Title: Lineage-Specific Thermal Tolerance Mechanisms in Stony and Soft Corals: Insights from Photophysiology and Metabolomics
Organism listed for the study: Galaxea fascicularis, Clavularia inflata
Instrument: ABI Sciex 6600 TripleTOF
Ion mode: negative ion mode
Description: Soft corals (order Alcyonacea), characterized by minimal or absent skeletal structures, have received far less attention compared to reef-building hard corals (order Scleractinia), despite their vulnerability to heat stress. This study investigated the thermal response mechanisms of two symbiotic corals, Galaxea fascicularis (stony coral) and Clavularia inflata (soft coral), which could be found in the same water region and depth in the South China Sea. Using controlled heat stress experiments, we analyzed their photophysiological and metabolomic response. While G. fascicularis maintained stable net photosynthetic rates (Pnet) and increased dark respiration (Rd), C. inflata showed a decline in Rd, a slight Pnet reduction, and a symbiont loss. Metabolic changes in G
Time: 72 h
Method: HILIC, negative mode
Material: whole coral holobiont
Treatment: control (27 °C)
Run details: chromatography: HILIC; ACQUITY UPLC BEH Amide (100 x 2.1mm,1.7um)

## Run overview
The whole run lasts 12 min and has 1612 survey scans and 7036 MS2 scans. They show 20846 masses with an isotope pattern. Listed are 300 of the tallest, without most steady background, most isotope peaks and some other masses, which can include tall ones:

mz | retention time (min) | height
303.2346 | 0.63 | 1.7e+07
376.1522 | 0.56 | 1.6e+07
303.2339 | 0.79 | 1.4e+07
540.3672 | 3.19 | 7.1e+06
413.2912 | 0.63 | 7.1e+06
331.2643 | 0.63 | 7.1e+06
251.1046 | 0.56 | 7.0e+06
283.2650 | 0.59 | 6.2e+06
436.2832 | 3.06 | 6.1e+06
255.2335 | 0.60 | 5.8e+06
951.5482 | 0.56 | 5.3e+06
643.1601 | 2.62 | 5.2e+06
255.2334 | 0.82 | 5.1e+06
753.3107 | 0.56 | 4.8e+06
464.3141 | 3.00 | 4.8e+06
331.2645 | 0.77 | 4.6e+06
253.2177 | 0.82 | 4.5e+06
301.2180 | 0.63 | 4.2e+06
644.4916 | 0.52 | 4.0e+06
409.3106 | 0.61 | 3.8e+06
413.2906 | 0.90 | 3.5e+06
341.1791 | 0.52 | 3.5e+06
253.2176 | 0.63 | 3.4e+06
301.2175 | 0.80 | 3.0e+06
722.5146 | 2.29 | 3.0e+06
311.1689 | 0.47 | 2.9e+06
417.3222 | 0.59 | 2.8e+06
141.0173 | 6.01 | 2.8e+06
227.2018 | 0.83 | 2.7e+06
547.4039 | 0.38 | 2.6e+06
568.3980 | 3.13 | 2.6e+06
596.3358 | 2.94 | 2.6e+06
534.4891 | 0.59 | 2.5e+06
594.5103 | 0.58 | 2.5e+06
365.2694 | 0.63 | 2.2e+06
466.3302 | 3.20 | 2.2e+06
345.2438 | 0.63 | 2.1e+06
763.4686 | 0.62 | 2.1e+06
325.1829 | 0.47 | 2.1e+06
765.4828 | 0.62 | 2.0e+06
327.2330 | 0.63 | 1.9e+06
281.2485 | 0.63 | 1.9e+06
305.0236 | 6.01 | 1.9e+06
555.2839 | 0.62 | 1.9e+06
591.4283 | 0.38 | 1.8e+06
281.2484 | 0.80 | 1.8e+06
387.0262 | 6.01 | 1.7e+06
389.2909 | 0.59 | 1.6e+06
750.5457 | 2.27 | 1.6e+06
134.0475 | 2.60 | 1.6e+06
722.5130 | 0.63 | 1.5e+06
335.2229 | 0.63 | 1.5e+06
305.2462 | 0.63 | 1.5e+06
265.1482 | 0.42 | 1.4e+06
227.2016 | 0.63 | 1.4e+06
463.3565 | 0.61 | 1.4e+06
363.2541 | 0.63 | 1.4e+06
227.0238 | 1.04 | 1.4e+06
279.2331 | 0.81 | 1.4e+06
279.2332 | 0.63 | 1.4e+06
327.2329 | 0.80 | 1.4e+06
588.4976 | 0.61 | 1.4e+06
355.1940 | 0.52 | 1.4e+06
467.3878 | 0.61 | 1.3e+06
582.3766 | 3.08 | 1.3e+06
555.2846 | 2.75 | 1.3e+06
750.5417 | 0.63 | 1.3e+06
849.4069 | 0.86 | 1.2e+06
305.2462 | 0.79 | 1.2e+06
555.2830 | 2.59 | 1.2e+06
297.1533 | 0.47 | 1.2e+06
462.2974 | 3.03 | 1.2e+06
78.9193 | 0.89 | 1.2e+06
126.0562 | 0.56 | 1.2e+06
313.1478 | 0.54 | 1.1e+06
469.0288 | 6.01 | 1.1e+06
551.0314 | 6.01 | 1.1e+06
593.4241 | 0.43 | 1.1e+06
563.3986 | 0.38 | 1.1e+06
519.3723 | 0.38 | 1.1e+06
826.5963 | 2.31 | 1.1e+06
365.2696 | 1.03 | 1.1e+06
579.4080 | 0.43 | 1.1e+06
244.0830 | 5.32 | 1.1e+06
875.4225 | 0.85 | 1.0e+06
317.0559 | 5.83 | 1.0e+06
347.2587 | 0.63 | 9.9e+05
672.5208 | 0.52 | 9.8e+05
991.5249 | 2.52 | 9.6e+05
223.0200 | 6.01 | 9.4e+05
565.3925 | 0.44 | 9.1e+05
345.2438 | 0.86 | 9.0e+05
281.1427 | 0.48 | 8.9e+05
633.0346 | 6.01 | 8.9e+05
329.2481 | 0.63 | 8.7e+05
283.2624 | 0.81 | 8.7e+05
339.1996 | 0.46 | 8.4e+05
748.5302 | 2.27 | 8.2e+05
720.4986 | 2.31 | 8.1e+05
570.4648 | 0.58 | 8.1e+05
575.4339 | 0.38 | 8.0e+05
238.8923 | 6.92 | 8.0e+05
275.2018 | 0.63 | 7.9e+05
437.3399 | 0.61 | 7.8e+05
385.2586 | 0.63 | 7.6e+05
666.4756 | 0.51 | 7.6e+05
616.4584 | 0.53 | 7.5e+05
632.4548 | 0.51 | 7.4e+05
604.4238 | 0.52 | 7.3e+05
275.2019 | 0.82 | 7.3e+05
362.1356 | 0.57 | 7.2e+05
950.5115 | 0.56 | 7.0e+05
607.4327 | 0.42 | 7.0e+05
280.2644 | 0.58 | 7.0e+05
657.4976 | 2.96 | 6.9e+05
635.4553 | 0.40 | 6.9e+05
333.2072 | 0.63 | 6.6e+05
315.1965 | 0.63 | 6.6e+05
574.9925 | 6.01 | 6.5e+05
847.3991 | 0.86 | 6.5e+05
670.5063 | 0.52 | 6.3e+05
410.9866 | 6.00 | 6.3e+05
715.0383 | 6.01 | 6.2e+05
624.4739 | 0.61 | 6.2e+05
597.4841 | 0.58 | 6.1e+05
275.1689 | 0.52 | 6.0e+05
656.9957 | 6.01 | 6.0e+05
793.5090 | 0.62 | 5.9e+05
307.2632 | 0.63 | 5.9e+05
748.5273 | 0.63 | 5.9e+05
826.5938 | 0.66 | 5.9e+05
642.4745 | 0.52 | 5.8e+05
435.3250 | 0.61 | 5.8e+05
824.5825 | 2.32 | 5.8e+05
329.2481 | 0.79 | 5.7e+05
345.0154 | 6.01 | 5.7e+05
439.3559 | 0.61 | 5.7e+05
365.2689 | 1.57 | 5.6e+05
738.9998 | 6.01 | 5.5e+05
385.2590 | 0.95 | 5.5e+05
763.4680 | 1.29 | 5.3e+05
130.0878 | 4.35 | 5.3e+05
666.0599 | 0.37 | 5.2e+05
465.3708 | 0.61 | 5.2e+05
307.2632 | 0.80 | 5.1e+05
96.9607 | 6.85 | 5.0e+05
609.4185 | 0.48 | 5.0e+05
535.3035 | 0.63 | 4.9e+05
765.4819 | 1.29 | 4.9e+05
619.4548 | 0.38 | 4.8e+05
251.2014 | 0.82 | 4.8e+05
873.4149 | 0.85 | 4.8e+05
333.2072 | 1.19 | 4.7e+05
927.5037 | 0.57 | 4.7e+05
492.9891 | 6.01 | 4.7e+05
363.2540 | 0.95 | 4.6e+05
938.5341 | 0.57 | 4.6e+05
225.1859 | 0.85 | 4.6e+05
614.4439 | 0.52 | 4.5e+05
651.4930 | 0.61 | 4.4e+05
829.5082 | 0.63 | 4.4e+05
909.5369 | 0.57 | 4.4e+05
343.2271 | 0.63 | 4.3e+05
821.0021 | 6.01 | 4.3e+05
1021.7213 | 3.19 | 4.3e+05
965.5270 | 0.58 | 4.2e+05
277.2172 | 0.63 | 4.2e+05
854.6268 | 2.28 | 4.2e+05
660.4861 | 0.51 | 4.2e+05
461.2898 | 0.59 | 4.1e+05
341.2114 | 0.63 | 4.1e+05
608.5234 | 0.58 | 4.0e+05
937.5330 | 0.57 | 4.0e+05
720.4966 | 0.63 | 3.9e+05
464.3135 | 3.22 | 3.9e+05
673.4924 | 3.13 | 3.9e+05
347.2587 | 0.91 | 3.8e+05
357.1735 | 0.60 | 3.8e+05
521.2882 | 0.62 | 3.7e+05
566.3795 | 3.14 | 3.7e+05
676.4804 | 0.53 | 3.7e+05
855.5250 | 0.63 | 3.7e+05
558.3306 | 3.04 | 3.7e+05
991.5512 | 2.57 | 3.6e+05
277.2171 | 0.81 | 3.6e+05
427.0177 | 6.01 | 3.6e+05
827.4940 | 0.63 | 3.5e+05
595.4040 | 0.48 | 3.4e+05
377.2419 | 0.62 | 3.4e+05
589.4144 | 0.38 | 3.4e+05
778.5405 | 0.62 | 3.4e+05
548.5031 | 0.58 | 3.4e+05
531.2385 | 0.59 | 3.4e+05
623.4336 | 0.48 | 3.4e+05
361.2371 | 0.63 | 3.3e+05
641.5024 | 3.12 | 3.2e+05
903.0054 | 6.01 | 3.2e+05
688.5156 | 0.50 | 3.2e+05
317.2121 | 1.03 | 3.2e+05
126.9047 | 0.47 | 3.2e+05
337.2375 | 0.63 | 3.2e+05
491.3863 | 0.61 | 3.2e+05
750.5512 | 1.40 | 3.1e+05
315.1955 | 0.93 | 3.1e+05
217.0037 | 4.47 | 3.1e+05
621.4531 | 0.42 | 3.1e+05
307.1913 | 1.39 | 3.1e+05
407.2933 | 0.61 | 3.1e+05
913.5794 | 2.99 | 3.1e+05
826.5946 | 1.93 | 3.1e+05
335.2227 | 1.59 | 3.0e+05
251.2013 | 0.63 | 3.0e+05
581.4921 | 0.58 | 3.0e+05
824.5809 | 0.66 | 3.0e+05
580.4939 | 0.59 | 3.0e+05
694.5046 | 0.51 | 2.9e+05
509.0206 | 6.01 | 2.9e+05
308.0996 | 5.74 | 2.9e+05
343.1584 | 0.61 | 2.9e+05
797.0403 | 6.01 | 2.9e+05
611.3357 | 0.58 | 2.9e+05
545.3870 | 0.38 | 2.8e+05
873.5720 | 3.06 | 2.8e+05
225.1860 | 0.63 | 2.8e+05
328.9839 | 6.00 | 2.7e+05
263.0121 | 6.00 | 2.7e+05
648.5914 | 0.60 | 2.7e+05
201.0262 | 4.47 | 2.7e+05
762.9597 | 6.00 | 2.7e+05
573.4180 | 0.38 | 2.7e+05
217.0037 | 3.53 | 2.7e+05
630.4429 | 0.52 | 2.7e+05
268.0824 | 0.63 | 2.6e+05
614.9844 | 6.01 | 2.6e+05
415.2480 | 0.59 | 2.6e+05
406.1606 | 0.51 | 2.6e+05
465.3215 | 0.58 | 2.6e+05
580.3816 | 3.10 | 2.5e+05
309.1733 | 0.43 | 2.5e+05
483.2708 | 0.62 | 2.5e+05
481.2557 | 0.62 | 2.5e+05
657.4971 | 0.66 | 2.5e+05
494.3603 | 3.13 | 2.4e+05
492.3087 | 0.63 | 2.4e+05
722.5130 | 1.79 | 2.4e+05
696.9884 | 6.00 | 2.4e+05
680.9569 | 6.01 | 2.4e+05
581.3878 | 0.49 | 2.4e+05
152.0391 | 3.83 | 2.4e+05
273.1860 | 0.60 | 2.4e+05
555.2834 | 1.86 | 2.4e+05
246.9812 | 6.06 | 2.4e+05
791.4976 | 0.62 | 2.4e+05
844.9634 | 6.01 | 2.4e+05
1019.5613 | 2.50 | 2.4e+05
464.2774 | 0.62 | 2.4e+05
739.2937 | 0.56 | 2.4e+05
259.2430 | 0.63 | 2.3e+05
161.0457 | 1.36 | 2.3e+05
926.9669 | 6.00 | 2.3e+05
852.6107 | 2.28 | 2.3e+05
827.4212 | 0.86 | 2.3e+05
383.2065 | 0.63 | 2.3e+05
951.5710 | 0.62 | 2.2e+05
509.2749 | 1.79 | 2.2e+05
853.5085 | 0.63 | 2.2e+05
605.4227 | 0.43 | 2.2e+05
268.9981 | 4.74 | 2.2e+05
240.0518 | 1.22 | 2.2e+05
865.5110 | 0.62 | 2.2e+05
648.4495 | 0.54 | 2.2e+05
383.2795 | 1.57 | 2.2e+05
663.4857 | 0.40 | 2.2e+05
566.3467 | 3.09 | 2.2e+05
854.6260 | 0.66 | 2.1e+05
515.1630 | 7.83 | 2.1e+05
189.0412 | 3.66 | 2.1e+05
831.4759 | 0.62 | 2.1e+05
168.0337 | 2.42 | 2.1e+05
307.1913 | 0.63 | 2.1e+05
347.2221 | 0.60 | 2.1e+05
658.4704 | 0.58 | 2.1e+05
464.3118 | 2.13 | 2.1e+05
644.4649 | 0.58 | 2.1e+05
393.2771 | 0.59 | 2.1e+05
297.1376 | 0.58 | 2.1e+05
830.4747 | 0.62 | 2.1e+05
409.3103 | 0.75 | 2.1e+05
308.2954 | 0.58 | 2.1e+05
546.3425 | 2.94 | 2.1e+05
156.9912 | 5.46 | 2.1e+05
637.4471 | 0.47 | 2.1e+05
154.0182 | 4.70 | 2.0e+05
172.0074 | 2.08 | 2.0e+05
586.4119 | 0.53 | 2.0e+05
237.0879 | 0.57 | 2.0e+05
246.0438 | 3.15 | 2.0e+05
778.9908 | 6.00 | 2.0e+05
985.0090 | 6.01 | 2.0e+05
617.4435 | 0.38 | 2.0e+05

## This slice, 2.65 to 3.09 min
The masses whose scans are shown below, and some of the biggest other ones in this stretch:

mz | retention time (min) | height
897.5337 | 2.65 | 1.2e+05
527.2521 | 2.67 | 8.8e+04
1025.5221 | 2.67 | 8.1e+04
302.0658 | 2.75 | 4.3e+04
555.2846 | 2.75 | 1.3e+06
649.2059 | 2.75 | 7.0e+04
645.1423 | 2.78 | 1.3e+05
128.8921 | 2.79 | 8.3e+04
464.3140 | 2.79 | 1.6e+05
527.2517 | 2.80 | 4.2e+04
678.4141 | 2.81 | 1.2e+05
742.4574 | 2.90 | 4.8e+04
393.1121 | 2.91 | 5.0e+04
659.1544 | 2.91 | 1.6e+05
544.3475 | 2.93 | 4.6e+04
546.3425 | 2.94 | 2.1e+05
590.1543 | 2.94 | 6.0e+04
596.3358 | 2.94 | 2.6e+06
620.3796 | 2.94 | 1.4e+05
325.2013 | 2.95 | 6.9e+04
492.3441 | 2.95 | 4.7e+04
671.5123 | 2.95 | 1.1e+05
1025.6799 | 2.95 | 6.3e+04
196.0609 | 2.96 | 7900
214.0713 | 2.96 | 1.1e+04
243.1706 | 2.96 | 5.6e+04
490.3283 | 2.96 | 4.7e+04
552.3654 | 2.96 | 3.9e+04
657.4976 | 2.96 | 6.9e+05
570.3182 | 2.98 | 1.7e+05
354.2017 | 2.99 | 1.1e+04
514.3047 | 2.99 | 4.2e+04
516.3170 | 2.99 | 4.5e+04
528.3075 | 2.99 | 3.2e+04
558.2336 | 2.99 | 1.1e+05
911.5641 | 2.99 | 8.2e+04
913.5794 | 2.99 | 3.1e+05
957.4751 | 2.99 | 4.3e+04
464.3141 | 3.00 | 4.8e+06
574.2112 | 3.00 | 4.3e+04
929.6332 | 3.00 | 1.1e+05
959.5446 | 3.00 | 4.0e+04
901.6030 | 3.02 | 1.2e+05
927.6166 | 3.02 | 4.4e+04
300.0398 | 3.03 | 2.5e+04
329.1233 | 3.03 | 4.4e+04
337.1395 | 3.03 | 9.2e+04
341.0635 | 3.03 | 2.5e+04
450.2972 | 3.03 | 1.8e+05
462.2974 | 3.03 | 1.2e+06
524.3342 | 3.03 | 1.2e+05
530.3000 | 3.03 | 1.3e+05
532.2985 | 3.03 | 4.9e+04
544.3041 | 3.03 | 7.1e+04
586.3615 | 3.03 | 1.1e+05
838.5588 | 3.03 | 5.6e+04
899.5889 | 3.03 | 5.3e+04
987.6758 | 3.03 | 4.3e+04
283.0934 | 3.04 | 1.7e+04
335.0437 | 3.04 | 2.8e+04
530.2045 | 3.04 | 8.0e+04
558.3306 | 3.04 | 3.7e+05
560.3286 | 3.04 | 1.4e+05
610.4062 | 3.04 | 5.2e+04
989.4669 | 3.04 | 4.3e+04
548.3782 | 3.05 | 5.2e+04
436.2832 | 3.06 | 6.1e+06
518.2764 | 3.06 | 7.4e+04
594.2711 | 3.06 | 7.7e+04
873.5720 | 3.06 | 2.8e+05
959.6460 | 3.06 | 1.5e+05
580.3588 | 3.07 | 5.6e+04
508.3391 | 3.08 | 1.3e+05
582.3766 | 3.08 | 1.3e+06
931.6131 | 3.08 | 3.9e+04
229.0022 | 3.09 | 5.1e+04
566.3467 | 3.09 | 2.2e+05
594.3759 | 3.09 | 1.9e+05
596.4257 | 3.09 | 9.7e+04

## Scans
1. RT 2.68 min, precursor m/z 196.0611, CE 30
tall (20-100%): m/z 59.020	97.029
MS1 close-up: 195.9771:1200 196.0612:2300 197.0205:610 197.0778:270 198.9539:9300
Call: Ion formula probably C9H10NO4-. This scan alone may not settle the call. Much of the strong signal is not assigned to this ion.

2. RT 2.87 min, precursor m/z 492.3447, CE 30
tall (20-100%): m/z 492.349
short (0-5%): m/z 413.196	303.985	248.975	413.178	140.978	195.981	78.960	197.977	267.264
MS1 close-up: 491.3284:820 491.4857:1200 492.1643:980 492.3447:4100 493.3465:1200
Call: Composition C25H51NO6P-; not identified further. This scan alone may not settle the call.

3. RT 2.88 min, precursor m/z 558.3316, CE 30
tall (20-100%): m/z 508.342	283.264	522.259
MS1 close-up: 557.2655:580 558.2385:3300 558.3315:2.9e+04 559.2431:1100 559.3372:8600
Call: Ion formula probably C26H54ClNO7P-.

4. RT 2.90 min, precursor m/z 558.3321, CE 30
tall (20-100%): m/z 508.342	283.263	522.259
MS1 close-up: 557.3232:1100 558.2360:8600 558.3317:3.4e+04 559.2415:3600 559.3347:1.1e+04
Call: Ion formula probably C26H54ClNO7P-.

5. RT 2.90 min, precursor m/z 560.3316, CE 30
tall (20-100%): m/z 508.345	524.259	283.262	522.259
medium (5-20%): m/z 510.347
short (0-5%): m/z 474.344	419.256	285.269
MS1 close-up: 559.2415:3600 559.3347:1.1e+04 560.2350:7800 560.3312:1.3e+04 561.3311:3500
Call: Ion formula probably C26H54ClNO7P-. The selected precursor is its M+2 isotope peak.

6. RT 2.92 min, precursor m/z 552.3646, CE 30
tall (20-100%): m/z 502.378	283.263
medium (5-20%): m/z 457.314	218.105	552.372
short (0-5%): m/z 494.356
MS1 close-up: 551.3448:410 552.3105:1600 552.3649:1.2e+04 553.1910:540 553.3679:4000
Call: Ion formula probably C27H55NO8P-. This ion alone may not settle the call.

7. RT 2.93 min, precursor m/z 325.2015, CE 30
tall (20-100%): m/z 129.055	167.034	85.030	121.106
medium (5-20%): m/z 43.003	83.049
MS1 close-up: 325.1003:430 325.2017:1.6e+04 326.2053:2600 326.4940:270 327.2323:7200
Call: Composition C18H29O5-; not identified further. Possibly formed in the source. Estimated probability 0.99.
Annotated peaks:
  85.030: C4H5O2-
  129.055: C6H9O3- (loss of C12H20O2)
  167.034: C8H7O4- (loss of C10H22O)

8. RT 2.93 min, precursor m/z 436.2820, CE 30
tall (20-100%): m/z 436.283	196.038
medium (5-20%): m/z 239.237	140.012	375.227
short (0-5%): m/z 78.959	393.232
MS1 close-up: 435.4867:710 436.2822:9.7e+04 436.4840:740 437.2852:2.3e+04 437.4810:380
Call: Composition C21H43NO6P-; not identified further. Estimated probability 1.00. Class: Glycerophospholipids.
Annotated peaks:
  78.959: O3P-
  140.012: C2H7NO4P-
  196.038: C5H11NO5P-
  239.237: C16H31O- (loss of C5H12NO5P)
  436.283: C21H43NO6P- precursor

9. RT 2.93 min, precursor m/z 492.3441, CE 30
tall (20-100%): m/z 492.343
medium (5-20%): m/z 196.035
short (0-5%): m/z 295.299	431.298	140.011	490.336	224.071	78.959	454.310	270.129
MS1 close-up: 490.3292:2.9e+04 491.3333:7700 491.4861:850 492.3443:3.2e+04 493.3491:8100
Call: Composition C25H51NO6P-; not identified further. This scan alone may not settle the call.

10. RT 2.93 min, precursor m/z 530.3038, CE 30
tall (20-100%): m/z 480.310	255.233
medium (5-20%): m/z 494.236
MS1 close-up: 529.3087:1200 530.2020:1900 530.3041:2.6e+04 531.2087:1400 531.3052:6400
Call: Composition C24H50ClNO7P-; not identified further.

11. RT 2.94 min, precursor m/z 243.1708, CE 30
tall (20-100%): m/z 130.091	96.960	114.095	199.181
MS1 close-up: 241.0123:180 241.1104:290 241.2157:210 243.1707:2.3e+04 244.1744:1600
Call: Ion formula probably C12H23N2O3-. Much of the strong signal is not assigned to this ion.

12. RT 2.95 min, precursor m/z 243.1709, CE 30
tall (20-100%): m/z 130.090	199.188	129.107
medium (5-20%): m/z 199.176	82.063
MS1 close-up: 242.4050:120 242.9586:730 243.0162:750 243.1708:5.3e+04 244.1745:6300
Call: Composition C12H23N2O3-; not identified further. This scan alone may not settle the call. Much of the strong signal is not assigned to this ion.

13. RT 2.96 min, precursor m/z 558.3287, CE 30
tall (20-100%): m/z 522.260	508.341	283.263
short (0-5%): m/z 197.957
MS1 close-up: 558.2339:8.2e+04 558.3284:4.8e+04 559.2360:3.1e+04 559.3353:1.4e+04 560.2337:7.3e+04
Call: Ion formula probably C26H54ClNO7P-. Much of the strong signal is not assigned to this ion. The spectrum may be mixed.

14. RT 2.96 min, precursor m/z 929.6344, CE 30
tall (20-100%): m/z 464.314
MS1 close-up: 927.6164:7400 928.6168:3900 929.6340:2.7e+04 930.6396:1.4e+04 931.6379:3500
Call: Composition C46H95N2O12P2-; not identified further. Estimated probability 0.98. Class: Glycerophospholipids. This ion alone may not settle the call.
Annotated peaks:
  464.314: C23H47NO6P-

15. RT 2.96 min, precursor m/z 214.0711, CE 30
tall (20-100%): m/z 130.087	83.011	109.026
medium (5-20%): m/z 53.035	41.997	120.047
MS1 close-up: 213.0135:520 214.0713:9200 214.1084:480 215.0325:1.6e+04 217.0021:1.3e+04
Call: Ion formula probably C9H12NO5-. This ion alone may not settle the call. Much of the strong signal is not assigned to this ion.

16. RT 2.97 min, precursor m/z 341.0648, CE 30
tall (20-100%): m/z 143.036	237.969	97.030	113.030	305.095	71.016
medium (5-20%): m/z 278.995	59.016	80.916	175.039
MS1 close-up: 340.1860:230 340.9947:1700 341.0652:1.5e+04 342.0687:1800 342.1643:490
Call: Fragments with one fitting formula: 97.030 C5H5O2-.

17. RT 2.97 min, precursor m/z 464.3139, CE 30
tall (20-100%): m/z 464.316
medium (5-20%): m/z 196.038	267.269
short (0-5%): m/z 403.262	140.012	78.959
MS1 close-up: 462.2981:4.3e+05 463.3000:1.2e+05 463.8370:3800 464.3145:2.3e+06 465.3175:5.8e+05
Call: Composition C23H47NO6P-; not identified further. Estimated probability 1.00. Class: Glycerophospholipids.
Annotated peaks:
  78.959: O3P-
  140.012: C2H7NO4P-
  196.038: C5H11NO5P-
  267.269: C18H35O- (loss of C5H12NO5P)
  403.262: C21H40O5P- (loss of C2H7NO)
  464.316: C23H47NO6P- precursor

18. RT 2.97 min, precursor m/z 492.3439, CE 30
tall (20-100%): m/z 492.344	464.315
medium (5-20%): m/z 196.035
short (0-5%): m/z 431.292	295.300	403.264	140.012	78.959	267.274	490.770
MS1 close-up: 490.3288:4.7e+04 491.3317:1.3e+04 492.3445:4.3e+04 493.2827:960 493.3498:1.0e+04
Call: Tentatively the lipid LPE O-20:1 (C25H52NO6P, [M-H]-). This scan alone may not settle the call. Estimated probability 0.50.
Annotated peaks:
  140.012: C2H7NO4P-
  295.300: C20H39O- (loss of C5H12NO5P)
  431.292: C23H44O5P- (loss of C2H7NO)
  464.315: C23H47NO6P- (loss of C2H4)
  492.344: C25H51NO6P- precursor

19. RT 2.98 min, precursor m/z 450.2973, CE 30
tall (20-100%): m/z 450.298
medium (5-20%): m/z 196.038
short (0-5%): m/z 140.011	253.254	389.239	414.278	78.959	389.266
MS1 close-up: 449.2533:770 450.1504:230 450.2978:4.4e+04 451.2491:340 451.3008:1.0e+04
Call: Composition C22H45NO6P-; not identified further. Estimated probability 1.00. Class: Glycerophospholipids.
Annotated peaks:
  78.959: O3P-
  140.011: C2H7NO4P-
  196.038: C5H11NO5P-
  253.254: C17H33O- (loss of C5H12NO5P)
  414.278: C22H41NO4P- (loss of 2 H2O)
  450.298: C22H45NO6P- precursor

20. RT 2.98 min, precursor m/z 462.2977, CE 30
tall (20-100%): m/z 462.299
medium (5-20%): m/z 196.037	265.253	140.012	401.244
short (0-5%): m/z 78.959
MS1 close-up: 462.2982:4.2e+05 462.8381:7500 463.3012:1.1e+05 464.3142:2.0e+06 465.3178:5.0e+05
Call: Composition C23H45NO6P-; not identified further. Estimated probability 0.99. Class: Glycerophospholipids.
Annotated peaks:
  78.959: O3P-
  140.012: C2H7NO4P-
  196.037: C5H11NO5P-
  265.253: C18H33O- (loss of C5H12NO5P)
  401.244: C21H38O5P- (loss of C2H7NO)
  462.299: C23H45NO6P- precursor

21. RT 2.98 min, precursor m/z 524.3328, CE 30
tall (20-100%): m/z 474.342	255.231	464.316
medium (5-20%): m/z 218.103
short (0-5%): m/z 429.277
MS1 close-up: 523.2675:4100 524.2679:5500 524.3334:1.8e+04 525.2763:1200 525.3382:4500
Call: Elutes with scan 17, and together they fit one molecule, C23H48NO6P, as [M-H]- there and [M+CH3COO]- here. So this ion is probably C25H51NO8P-.

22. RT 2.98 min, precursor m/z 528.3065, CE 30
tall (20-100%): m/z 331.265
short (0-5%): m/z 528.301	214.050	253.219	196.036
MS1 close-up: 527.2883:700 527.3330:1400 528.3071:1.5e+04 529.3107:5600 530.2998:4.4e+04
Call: Level 3: LPE 22:4 | C27H48NO7P | [M-H]-.
Annotated peaks:
  214.050: C12H8NO3-
  331.265: C22H35O2- (loss of C5H12NO5P)

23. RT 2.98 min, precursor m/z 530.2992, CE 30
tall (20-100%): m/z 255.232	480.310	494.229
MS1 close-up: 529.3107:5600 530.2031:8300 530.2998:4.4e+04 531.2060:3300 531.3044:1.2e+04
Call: Probably LPC 16:0, C24H50NO7P, as [M+Cl]-.

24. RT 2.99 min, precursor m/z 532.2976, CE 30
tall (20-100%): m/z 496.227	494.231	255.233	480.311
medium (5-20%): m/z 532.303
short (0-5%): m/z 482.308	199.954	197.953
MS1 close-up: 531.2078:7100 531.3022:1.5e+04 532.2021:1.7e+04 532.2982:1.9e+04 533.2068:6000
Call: Ion formula probably C24H50ClNO7P-. The selected precursor is its M+2 isotope peak.

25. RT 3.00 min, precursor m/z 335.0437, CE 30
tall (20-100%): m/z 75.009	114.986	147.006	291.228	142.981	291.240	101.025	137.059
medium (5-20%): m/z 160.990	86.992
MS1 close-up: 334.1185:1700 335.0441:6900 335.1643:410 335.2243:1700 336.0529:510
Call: Fragments with one fitting formula: 101.025 C4H5O3-, 75.009 C2H3O3-.

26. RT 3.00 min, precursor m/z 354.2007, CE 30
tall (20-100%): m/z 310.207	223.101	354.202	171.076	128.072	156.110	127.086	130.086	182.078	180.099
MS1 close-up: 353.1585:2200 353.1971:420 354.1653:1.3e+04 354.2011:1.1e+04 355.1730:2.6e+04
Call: Fragments with one fitting formula: 128.072 C6H10NO2-. The spectrum may be mixed.

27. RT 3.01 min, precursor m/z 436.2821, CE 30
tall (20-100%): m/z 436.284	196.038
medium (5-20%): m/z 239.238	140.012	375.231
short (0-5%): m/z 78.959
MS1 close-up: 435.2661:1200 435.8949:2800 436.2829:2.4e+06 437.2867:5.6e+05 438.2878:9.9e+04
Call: Composition C21H43NO6P-; not identified further. Estimated probability 1.00. Class: Glycerophospholipids.
Annotated peaks:
  78.959: O3P-
  140.012: C2H7NO4P-
  196.038: C5H11NO5P-
  239.238: C16H31O- (loss of C5H12NO5P)
  375.231: C19H36O5P- (loss of C2H7NO)
  436.284: C21H43NO6P- precursor

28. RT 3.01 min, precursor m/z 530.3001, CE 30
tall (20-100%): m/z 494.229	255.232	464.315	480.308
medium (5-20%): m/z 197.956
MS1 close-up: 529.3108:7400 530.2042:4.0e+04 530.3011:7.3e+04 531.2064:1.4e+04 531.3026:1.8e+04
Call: Composition C24H50ClNO7P-; not identified further.

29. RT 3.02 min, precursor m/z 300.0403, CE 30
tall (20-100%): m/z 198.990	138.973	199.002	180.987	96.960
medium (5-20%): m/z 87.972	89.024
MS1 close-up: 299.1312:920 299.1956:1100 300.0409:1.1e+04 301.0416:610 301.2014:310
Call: Ranked ion formulas (unconfirmed): C8H16NO7P2- 0.58. Under C8H16NO7P2-: assigned product ions: 138.973 C2H5O3P2-, 89.024 C3H5O3-. Losses from the precursor: C8H13NO5 to 96.960.

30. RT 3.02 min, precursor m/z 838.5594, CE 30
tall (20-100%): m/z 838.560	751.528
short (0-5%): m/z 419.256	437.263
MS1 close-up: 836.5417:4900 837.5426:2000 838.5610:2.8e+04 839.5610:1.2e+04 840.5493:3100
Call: [M-H]- of PS 40:4, C46H82NO10P. Estimated probability 0.99.
Annotated peaks:
  419.256: C21H40O6P-
  751.528: C43H76O8P- (loss of C3H5NO2)
  838.560: C46H81NO10P- precursor

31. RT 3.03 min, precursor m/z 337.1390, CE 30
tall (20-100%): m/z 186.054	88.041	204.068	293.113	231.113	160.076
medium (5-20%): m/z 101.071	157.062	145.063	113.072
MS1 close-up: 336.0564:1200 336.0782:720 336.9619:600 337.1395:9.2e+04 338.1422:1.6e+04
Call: Ion C16H21N2O6-, likely [M-H]- of C16H22N2O6; structure open. Estimated probability 0.97. Class: Carboxylic acids and derivatives.
Chance of each structure for C16H22N2O6 [M-H]-:
  CC(NC(=O)C(NC(=O)C(O)Cc1ccccc1)C(C)O)C(=O)O (in silico) 0.19
  something else 0.81
Annotated peaks:
  88.041: C3H6NO2-
  101.071: C4H9N2O-
  113.072: C5H9N2O-
  145.063: C5H9N2O3- (loss of C11H12O3)
  157.062: C6H9N2O3- (loss of C10H12O3)
  160.076: C10H10NO- (loss of C6H11NO5)
  204.068: C14H8N2-•
  231.113: C13H15N2O2- (loss of C3H6O4)
  293.113: C14H17N2O5- (loss of C2H4O)

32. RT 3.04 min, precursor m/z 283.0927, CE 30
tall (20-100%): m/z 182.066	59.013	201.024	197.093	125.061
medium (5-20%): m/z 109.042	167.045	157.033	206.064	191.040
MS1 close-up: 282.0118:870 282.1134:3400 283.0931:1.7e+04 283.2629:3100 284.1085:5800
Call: Losses from the precursor: C3H2O3 to 197.093. Fragments with one fitting formula: 125.061 C7H9O2-, 59.013 C2H3O2-.

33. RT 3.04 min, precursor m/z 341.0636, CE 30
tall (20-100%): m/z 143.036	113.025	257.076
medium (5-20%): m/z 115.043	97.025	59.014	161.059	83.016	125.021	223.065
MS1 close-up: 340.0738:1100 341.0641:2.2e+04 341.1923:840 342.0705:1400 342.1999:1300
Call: Fragments with one fitting formula: 113.025 C5H5O3-, 59.014 C2H3O2-.

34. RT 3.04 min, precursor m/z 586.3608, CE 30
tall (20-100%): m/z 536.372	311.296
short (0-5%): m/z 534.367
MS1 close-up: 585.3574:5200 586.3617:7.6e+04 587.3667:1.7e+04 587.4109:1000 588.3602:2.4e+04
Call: Probably LPC 20:0, C28H58NO7P, as [M+Cl]-. Estimated probability 0.72.
Annotated peaks:
  311.296: C20H39O2-

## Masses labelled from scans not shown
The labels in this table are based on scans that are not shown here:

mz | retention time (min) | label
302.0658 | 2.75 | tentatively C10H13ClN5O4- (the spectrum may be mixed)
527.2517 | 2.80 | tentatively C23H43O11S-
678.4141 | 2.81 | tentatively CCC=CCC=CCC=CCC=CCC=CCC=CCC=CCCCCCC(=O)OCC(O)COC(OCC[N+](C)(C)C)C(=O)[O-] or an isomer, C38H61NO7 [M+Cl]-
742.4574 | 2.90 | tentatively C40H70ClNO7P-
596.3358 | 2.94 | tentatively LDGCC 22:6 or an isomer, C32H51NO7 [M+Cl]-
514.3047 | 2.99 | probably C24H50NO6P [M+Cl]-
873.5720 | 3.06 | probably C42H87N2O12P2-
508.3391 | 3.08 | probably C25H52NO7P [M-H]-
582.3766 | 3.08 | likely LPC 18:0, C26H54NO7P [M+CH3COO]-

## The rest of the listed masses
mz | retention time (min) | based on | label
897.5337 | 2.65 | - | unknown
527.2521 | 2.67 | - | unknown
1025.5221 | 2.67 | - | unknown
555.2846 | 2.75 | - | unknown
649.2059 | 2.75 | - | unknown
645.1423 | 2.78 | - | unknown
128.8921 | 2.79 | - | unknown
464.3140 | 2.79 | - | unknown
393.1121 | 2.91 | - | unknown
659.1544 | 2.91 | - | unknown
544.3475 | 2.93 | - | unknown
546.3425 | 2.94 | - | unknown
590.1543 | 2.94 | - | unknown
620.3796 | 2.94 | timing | probably [M+CH3COO]- of the molecule that gives 596.3358 (tentatively LDGCC 22:6 or an isomer)
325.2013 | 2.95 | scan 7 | C18H29O5-
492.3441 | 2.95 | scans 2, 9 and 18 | tentatively LPE O-20:1, C25H52NO6P [M-H]-
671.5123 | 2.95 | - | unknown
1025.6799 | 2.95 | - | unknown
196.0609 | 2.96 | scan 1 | tentatively C9H10NO4- (the spectrum may be mixed)
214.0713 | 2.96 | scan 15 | tentatively C9H12NO5- (the spectrum may be mixed)
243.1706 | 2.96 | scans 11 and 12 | tentatively C12H23N2O3- (the spectrum may be mixed)
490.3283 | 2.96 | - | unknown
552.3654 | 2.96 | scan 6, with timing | probably [M+CH3COO]- of the molecule that gives 492.3441 (tentatively LPE O-20:1)
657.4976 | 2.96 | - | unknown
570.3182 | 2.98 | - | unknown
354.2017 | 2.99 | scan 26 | unknown
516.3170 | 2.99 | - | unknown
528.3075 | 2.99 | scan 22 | LPE 22:4, C27H48NO7P [M-H]-
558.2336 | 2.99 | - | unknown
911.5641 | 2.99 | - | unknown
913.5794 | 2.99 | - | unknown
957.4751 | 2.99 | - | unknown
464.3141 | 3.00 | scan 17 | C23H47NO6P-, which with 524.3342 and 929.6332 fits [M-H]- of C23H48NO6P
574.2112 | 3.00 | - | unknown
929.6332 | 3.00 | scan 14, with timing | probably [2M-H]- of the molecule that gives 464.3141 (C23H48NO6P)
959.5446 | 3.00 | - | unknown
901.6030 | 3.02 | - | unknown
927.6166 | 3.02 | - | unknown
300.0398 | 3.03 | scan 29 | unknown
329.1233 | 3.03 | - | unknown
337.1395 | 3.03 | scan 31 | probably C16H22N2O6 [M-H]-
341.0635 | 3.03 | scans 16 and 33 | unknown
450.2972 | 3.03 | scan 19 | C22H45NO6P-
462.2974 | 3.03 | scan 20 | C23H45NO6P-
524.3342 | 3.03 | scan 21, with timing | probably [M+CH3COO]- of the molecule that gives 464.3141 (C23H48NO6P)
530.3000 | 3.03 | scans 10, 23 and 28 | likely LPC 16:0, C24H50NO7P [M+Cl]-
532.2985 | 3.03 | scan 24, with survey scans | probably an isotope peak of 530.3000
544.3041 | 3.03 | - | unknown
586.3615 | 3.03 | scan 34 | likely LPC 20:0, C28H58NO7P [M+Cl]-
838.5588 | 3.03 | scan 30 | PS 40:4, C46H82NO10P [M-H]-
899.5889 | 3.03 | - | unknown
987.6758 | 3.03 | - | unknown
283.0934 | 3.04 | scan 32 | unknown
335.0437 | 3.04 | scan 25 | unknown
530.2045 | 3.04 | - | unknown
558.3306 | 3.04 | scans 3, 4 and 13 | tentatively C26H54ClNO7P-
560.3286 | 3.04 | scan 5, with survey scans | probably an isotope peak of 558.3306
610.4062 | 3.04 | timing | probably [M+CH3COO]- of the molecule that gives 586.3615 (likely LPC 20:0)
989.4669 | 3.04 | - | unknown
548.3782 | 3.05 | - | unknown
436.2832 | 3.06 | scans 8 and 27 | C21H43NO6P-
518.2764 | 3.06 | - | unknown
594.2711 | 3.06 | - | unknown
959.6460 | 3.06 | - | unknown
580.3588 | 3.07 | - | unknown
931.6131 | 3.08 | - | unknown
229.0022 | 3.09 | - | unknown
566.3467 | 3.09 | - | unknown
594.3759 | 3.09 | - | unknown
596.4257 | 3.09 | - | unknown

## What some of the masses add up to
- At 2.94 min, 2 masses probably come from one molecule, tentatively LDGCC 22:6 or an isomer (C32H51NO7): 596.3358 [M+Cl]- and 620.3796 [M+CH3COO]-.
- At 2.95 min, 2 masses probably come from one molecule, tentatively LPE O-20:1 (C25H52NO6P): 492.3441 [M-H]- and 552.3654 [M+CH3COO]-.
- At 3.00 min, 3 masses probably come from one molecule, C23H48NO6P: 464.3141 [M-H]-, 524.3342 [M+CH3COO]- and 929.6332 [2M-H]-.
- At 3.03 min, 2 masses probably come from one molecule, likely LPC 20:0 (C28H58NO7P): 586.3615 [M+Cl]- and 610.4062 [M+CH3COO]-.